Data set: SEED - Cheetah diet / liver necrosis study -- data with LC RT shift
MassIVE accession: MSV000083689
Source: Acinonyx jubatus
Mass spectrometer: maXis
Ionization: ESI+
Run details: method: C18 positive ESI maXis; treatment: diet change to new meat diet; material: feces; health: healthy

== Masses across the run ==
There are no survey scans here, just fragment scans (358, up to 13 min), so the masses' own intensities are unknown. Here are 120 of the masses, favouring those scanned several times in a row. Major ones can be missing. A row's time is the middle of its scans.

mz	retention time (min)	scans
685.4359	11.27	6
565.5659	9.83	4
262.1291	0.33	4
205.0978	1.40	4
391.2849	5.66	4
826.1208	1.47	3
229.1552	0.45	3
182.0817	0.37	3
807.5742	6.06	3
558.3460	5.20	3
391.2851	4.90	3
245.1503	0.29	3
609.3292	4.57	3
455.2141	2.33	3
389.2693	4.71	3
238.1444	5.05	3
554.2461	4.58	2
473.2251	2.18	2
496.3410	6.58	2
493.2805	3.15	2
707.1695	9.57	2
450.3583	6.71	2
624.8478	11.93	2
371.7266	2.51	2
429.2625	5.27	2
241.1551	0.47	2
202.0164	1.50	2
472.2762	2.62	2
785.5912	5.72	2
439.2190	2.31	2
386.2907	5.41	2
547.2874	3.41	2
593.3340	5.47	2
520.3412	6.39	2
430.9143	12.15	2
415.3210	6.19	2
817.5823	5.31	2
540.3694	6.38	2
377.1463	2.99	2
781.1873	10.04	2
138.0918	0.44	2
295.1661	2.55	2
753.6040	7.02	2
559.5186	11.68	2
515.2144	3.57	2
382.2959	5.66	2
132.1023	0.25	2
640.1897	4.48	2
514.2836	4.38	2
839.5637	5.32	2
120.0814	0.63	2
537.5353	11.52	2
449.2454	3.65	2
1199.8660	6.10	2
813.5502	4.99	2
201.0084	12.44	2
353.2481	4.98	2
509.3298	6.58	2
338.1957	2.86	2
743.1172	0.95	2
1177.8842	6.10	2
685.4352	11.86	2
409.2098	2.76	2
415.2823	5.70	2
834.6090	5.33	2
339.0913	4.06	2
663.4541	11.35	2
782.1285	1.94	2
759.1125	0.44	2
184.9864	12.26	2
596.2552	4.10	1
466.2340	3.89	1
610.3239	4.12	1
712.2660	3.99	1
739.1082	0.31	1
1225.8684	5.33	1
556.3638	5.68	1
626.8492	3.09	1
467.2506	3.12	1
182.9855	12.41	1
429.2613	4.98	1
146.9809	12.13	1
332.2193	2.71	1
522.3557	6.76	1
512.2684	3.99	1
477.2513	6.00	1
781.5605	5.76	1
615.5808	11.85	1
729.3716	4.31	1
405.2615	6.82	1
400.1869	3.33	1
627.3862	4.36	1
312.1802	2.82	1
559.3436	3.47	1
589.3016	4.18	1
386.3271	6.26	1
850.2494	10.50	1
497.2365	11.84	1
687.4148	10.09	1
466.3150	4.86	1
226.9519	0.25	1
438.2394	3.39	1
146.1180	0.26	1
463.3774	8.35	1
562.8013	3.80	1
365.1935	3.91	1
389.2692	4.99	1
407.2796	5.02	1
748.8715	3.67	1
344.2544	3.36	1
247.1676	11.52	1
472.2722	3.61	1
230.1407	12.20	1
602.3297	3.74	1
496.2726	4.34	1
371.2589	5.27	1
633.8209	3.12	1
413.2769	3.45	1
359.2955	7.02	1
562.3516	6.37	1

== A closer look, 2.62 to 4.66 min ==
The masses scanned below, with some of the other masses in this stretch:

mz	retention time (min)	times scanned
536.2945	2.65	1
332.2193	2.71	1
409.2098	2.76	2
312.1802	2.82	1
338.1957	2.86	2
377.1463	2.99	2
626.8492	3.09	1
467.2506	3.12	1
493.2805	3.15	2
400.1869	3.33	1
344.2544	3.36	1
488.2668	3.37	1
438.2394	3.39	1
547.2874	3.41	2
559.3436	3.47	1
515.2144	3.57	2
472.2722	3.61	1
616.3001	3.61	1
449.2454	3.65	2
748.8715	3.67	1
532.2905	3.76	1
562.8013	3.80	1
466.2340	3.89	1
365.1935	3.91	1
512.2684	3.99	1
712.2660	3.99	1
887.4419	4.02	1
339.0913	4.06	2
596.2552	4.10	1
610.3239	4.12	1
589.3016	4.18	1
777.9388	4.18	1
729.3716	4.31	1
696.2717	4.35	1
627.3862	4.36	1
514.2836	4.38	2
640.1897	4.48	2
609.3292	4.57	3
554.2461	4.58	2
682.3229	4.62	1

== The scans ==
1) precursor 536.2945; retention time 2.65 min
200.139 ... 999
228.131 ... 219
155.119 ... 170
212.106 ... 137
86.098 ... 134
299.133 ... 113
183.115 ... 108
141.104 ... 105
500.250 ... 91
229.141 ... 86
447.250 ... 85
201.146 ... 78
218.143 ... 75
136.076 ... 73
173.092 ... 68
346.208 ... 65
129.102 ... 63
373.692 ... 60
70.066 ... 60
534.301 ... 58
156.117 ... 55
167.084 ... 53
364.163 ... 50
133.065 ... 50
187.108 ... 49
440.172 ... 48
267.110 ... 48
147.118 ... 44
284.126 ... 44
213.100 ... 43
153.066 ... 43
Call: Fragments with one fitting formula: 173.092 C7H13N2O3+, 155.119 C8H15N2O+, 70.066 C4H8N+. No confident formula. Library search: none.

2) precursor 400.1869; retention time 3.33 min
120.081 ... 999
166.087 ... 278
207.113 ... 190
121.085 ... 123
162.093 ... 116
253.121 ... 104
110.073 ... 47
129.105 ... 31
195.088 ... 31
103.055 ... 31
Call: [M+H]+ of C21H25N3O5; probably Phe-Ser-Phe, NC(Cc1ccccc1)C(=O)NC(CO)C(=O)NC(Cc1ccccc1)C(=O)O or a near isomer. (p = 0.75). Likely class: Polypeptides.
Peak formulas, by exact mass:
120.081 C8H10N+
162.093 C10H12NO+
166.087 C9H12NO2+
207.113 C11H15N2O2+ (loss of C10H11NO3)
253.121 C15H15N3O+•

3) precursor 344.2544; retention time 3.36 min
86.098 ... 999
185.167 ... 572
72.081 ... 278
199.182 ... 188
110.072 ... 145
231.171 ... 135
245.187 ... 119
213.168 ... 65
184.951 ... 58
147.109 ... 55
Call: Likely formula C17H33N3O4 ([M+H]+, ion C17H34N3O4+). (p = 0.95). Likely class: Polypeptides.
Peak formulas, by exact mass:
72.081 C4H10N+
86.098 C5H12N+
110.072 C5H8N3+
199.182 C11H23N2O+ (loss of C6H11NO3)
231.171 C11H23N2O3+ (loss of C6H11NO)
245.187 C12H25N2O3+ (loss of C5H9NO)
Possible structures for C17H33N3O4 [M+H]+ (probability):
Val-Ile-Ile, CCC(C)C(NC(=O)C(NC(=O)C(N)C(C)C)C(C)CC)C(=O)O (6%)
Val-Ile-Leu, CCC(C)C(NC(=O)C(N)C(C)C)C(=O)NC(CC(C)C)C(=O)O (4%)
Val-Leu-Ile, CCC(C)C(NC(=O)C(CC(C)C)NC(=O)C(N)C(C)C)C(=O)O (3%)
none of these (87%)

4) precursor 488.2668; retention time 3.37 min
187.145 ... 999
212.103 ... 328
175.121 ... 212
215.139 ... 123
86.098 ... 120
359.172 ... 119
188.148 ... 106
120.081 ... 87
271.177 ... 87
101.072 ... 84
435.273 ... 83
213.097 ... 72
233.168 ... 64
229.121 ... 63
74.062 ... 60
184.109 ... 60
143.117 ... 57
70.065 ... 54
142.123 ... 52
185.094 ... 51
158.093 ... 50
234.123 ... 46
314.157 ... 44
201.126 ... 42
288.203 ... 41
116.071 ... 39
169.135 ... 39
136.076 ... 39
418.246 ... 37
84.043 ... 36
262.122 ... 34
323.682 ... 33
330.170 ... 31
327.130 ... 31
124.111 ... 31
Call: Fragments with one fitting formula: 120.081 C8H10N+, 86.098 C5H12N+, 70.065 C4H8N+. No confident formula. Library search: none.

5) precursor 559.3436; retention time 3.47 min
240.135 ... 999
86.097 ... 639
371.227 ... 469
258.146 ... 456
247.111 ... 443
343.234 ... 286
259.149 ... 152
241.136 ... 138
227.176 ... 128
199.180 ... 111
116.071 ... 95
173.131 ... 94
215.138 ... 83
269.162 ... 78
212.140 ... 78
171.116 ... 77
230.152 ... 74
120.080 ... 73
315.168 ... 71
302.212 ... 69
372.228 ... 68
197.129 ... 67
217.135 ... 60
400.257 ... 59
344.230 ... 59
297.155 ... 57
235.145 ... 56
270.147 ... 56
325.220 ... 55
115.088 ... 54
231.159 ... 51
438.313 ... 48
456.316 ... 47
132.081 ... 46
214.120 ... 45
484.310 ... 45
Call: Likely formula C25H46N6O8 ([M+H]+, ion C25H47N6O8+). This scan alone may not settle the call. (p = 0.83).
Peak formulas, by exact mass:
86.097 C5H12N+
115.088 C5H11N2O+
116.071 C5H10NO2+
132.081 C9H10N+
171.116 C13H15+
197.129 C10H17N2O2+
199.180 C11H23N2O+
212.140 C10H18N3O2+
214.120 C9H16N3O3+
217.135 C13H17N2O+
227.176 C12H23N2O2+
230.152 C10H20N3O3+
231.159 C12H23O4+
235.145 C13H19N2O2+
240.135 C11H18N3O3+
247.111 C16H13N3+•
258.146 C11H20N3O4+
302.212 C19H28NO2+
315.168 C13H23N4O5+
325.220 C11H29N6O5+
343.234 C16H31N4O4+
344.230 C15H30N5O4+
371.227 C12H31N6O7+ (loss of C13H16O)
400.257 C18H34N5O5+ (loss of C7H13NO3)

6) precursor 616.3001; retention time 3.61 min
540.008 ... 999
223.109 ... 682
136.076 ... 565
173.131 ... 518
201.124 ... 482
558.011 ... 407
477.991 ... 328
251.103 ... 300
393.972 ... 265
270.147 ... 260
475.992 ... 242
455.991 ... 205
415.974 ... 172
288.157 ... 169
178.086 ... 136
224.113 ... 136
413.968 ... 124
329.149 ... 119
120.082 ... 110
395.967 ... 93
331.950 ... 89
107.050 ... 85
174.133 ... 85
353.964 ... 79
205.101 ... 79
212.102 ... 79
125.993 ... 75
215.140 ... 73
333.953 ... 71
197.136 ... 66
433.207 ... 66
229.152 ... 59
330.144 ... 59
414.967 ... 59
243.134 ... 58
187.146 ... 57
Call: Best ion formula, uncertain: C30H42N5O9+. Much of the strong signal is not assigned to this ion.

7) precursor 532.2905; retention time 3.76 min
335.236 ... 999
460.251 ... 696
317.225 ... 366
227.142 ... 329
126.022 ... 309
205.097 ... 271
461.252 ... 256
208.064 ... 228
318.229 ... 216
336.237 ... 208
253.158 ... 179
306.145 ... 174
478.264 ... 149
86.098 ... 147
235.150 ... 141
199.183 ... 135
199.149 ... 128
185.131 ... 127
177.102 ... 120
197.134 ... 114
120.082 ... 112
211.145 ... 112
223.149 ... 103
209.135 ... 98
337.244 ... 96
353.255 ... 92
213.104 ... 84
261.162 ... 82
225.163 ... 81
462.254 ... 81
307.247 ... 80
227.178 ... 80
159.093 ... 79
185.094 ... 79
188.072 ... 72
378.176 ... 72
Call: Fragments with one fitting formula: 120.082 C8H10N+. No confident formula. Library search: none.

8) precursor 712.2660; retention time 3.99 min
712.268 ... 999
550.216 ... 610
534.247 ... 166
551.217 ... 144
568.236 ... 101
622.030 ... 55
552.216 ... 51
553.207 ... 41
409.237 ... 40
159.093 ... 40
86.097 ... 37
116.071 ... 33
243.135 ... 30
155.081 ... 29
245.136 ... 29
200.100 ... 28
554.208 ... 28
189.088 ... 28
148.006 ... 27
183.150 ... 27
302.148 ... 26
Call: Losses from the precursor: C6H10O5 to 550.216. Fragments with one fitting formula: 116.071 C5H10NO2+, 86.097 C5H12N+. No confident formula. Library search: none.

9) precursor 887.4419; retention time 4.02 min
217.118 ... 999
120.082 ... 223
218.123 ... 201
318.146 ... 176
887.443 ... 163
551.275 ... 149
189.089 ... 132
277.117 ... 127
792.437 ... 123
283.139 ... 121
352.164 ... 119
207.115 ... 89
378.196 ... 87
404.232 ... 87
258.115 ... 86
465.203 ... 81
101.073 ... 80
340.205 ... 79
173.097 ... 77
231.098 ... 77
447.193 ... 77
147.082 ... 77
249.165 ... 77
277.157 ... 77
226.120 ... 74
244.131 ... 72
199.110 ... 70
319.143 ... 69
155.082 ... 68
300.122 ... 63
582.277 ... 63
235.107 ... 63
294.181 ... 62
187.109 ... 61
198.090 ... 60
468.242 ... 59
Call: Fragments with one fitting formula: 120.082 C8H10N+. No confident formula. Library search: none.

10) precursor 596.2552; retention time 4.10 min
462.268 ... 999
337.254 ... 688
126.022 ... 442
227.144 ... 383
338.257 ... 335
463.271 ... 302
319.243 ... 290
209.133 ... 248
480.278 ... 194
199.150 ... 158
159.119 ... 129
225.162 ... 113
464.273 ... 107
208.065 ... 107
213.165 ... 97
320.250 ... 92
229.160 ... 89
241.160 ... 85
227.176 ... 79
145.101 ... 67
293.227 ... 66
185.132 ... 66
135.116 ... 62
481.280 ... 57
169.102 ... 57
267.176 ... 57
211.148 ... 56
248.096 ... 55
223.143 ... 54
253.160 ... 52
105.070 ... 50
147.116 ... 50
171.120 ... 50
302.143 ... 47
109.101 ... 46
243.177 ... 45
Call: [M+H]+ of C26H45NO10S2; a weak lead is 3-Sulfocholyltaurine, CC(CCC(=O)NCCS(=O)(=O)O)C1CCC2C3C(O)CC4CC(OS(=O)(=O)O)CCC4(C)C3CC(O)C12C or something close to it. (p = 0.52).
Peak formulas, by exact mass:
105.070 C8H9+
109.101 C8H13+
126.022 C2H8NO3S+
169.102 C13H13+
171.120 C10H19S+
208.065 C7H14NO4S+
209.133 C16H17+
211.148 C16H19+
213.165 C16H21+
227.144 C16H19O+
229.160 C16H21O+
241.160 C17H21O+
243.177 C17H23O+
248.096 C10H18NO4S+
253.160 C18H21O+
267.176 C19H23O+
293.227 C22H29+
302.143 C14H24NO4S+
319.243 C24H31+
337.254 C24H33O+
Possible structures for C26H45NO10S2 [M+H]+ (probability):
3-Sulfocholyltaurine, CC(CCC(=O)NCCS(=O)(=O)O)C1CCC2C3C(O)CC4CC(OS(=O)(=O)O)CCC4(C)C3CC(O)C12C (40%)
CC(CCC(=O)NCCS(=O)(=O)O)C1CCC2C3C(OS(=O)(=O)O)CC4CC(O)CCC4(C)C3CC(O)C12C (13%)
CC(CCC(=O)NCCS(=O)(=O)O)C1CCC2C3C(OS(=O)(=O)O)C(O)C4CC(O)CCC4(C)C3CCC12C (6%)
none of these (41%)

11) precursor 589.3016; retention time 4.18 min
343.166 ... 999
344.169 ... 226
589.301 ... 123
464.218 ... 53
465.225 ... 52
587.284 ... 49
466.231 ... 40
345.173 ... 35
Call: [M+H]+ of C33H40N4O6; best candidate, uncertain: C=CC1=C(C)C(CC2=NC(=Cc3[nH]c(CC4NC(=O)C(C)=C4CC)c(C)c3CCC(=O)O)C(CCC(=O)O)=C2C)NC1=O. (p = 0.59). Likely class: Tetrapyrroles and derivatives.
Peak formulas, by exact mass:
343.166 C19H23N2O4+
464.218 C26H30N3O5+ (loss of C7H11NO)
589.301 C33H41N4O6+ (precursor)
Possible structures for C33H40N4O6 [M+H]+ (probability):
C=CC1=C(C)C(CC2=NC(=Cc3[nH]c(CC4NC(=O)C(C)=C4CC)c(C)c3CCC(=O)O)C(CCC(=O)O)=C2C)NC1=O (59%)
none of these (41%)

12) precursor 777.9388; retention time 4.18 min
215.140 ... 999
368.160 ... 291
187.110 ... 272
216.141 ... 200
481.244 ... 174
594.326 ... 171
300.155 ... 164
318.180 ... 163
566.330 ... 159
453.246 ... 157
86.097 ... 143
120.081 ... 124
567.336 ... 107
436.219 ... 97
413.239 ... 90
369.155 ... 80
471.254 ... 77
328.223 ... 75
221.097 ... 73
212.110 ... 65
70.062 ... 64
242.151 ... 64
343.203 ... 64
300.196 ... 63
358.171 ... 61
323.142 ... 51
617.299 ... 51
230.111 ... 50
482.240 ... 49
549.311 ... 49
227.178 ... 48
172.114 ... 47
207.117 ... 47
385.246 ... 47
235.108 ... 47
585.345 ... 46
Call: Fragments with one fitting formula: 120.081 C8H10N+, 86.097 C5H12N+. No confident formula. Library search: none.

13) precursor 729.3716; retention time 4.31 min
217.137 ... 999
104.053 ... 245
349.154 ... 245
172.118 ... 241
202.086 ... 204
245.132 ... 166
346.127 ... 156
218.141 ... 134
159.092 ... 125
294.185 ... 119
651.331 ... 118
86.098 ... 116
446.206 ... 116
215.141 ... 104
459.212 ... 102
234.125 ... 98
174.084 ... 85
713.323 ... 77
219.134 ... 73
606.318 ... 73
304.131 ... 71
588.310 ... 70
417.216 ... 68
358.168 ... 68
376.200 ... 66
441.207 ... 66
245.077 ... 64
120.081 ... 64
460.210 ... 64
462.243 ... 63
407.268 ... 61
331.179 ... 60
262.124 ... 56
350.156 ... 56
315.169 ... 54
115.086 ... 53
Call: Fragments with one fitting formula: 159.092 C10H11N2+, 120.081 C8H10N+, 115.086 C5H11N2O+. No confident formula. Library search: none.

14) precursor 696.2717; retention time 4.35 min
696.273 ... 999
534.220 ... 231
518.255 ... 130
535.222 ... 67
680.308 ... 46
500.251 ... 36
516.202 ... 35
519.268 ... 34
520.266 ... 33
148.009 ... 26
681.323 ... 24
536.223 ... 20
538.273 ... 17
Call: Losses from the precursor: C6H10O5 to 534.220. Tentative formulas, best first: C29H46NO18+ 0.44. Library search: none.

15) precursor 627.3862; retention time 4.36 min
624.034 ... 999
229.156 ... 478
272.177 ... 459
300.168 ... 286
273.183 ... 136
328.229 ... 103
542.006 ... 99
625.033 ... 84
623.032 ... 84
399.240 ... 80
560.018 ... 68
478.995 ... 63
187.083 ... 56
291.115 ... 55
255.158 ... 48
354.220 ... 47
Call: Likely formula C33H50N6O6 ([M+H]+, ion C33H51N6O6+). (p = 0.71).
Peak formulas, by exact mass:
187.083 C6H11N4O3+
229.156 C11H21N2O3+
272.177 C16H22N3O+
291.115 C18H15N2O2+
300.168 C12H22N5O4+
328.229 C21H30NO2+
354.220 C21H28N3O2+
399.240 C22H31N4O3+

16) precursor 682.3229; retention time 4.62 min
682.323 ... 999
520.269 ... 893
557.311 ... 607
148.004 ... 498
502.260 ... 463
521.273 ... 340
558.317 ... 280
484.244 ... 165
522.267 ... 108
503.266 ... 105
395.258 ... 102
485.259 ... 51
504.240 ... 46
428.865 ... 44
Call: Likely formula C32H53NO11S ([M+Na]+, ion C32H53NNaO11S+). (p = 0.88). Likely class: Steroids and steroid derivatives.
Peak formulas, by exact mass:
395.258 C24H36NaO3+
485.259 C25H41O7S+ (loss of C7H12NNaO4)
502.260 C26H41NNaO5S+ (loss of C6H12O6)
682.323 C32H53NNaO11S+ (precursor)
Possible structures for C32H53NO11S [M+Na]+ (probability):
CC(CCC(=O)NCCS(=O)(=O)O)C1CCC2C3C(=O)CC4CC(OC5OC(CO)C(O)C(O)C5O)CCC4(C)C3CCC12C (in silico) (14%)
CC(CCC(=O)NCCS(=O)(=O)O)C1CCC2C3C(OC4OC(CO)C(O)C(O)C4O)CC4CC(=O)CCC4(C)C3CCC12C (in silico) (4%)
none of these (82%)

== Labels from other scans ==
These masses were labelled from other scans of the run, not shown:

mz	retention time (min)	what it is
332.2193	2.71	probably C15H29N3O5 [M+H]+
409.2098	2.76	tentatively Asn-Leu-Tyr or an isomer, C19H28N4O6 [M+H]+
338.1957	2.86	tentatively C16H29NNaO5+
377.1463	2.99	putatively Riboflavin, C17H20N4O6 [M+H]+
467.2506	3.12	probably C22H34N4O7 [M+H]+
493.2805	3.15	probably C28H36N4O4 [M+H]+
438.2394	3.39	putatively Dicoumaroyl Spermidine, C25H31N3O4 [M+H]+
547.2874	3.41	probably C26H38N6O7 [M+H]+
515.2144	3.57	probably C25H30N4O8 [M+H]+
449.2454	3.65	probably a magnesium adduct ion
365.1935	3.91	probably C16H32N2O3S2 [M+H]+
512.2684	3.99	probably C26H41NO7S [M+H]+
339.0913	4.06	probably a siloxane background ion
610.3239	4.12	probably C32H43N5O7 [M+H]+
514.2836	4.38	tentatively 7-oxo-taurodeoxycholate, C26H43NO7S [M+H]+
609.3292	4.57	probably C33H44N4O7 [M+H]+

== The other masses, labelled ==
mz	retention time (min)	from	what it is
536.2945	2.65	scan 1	no label
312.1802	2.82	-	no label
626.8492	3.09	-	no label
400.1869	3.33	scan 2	likely Phe-Ser-Phe or an isomer, C21H25N3O5 [M+H]+
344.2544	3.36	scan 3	probably C17H33N3O4 [M+H]+
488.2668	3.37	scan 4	no label
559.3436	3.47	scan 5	probably C25H46N6O8 [M+H]+
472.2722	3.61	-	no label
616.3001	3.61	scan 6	tentatively C30H42N5O9+ (the spectrum may be mixed)
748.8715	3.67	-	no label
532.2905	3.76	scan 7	no label
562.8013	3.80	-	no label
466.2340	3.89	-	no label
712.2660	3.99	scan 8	no label
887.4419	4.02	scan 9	no label
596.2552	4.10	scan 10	tentatively 3-Sulfocholyltaurine or an isomer, C26H45NO10S2 [M+H]+
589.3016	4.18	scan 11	tentatively C=CC1=C(C)C(CC2=NC(=Cc3[nH]c(CC4NC(=O)C(C)=C4CC)c(C)c3CCC(=O)O)C(CCC(=O)O)=C2C)NC1=O, C33H40N4O6 [M+H]+
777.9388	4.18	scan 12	no label
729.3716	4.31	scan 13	no label
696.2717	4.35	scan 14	no label
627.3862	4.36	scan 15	probably C33H50N6O6 [M+H]+
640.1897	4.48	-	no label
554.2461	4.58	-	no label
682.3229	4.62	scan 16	probably C32H53NO11S [M+Na]+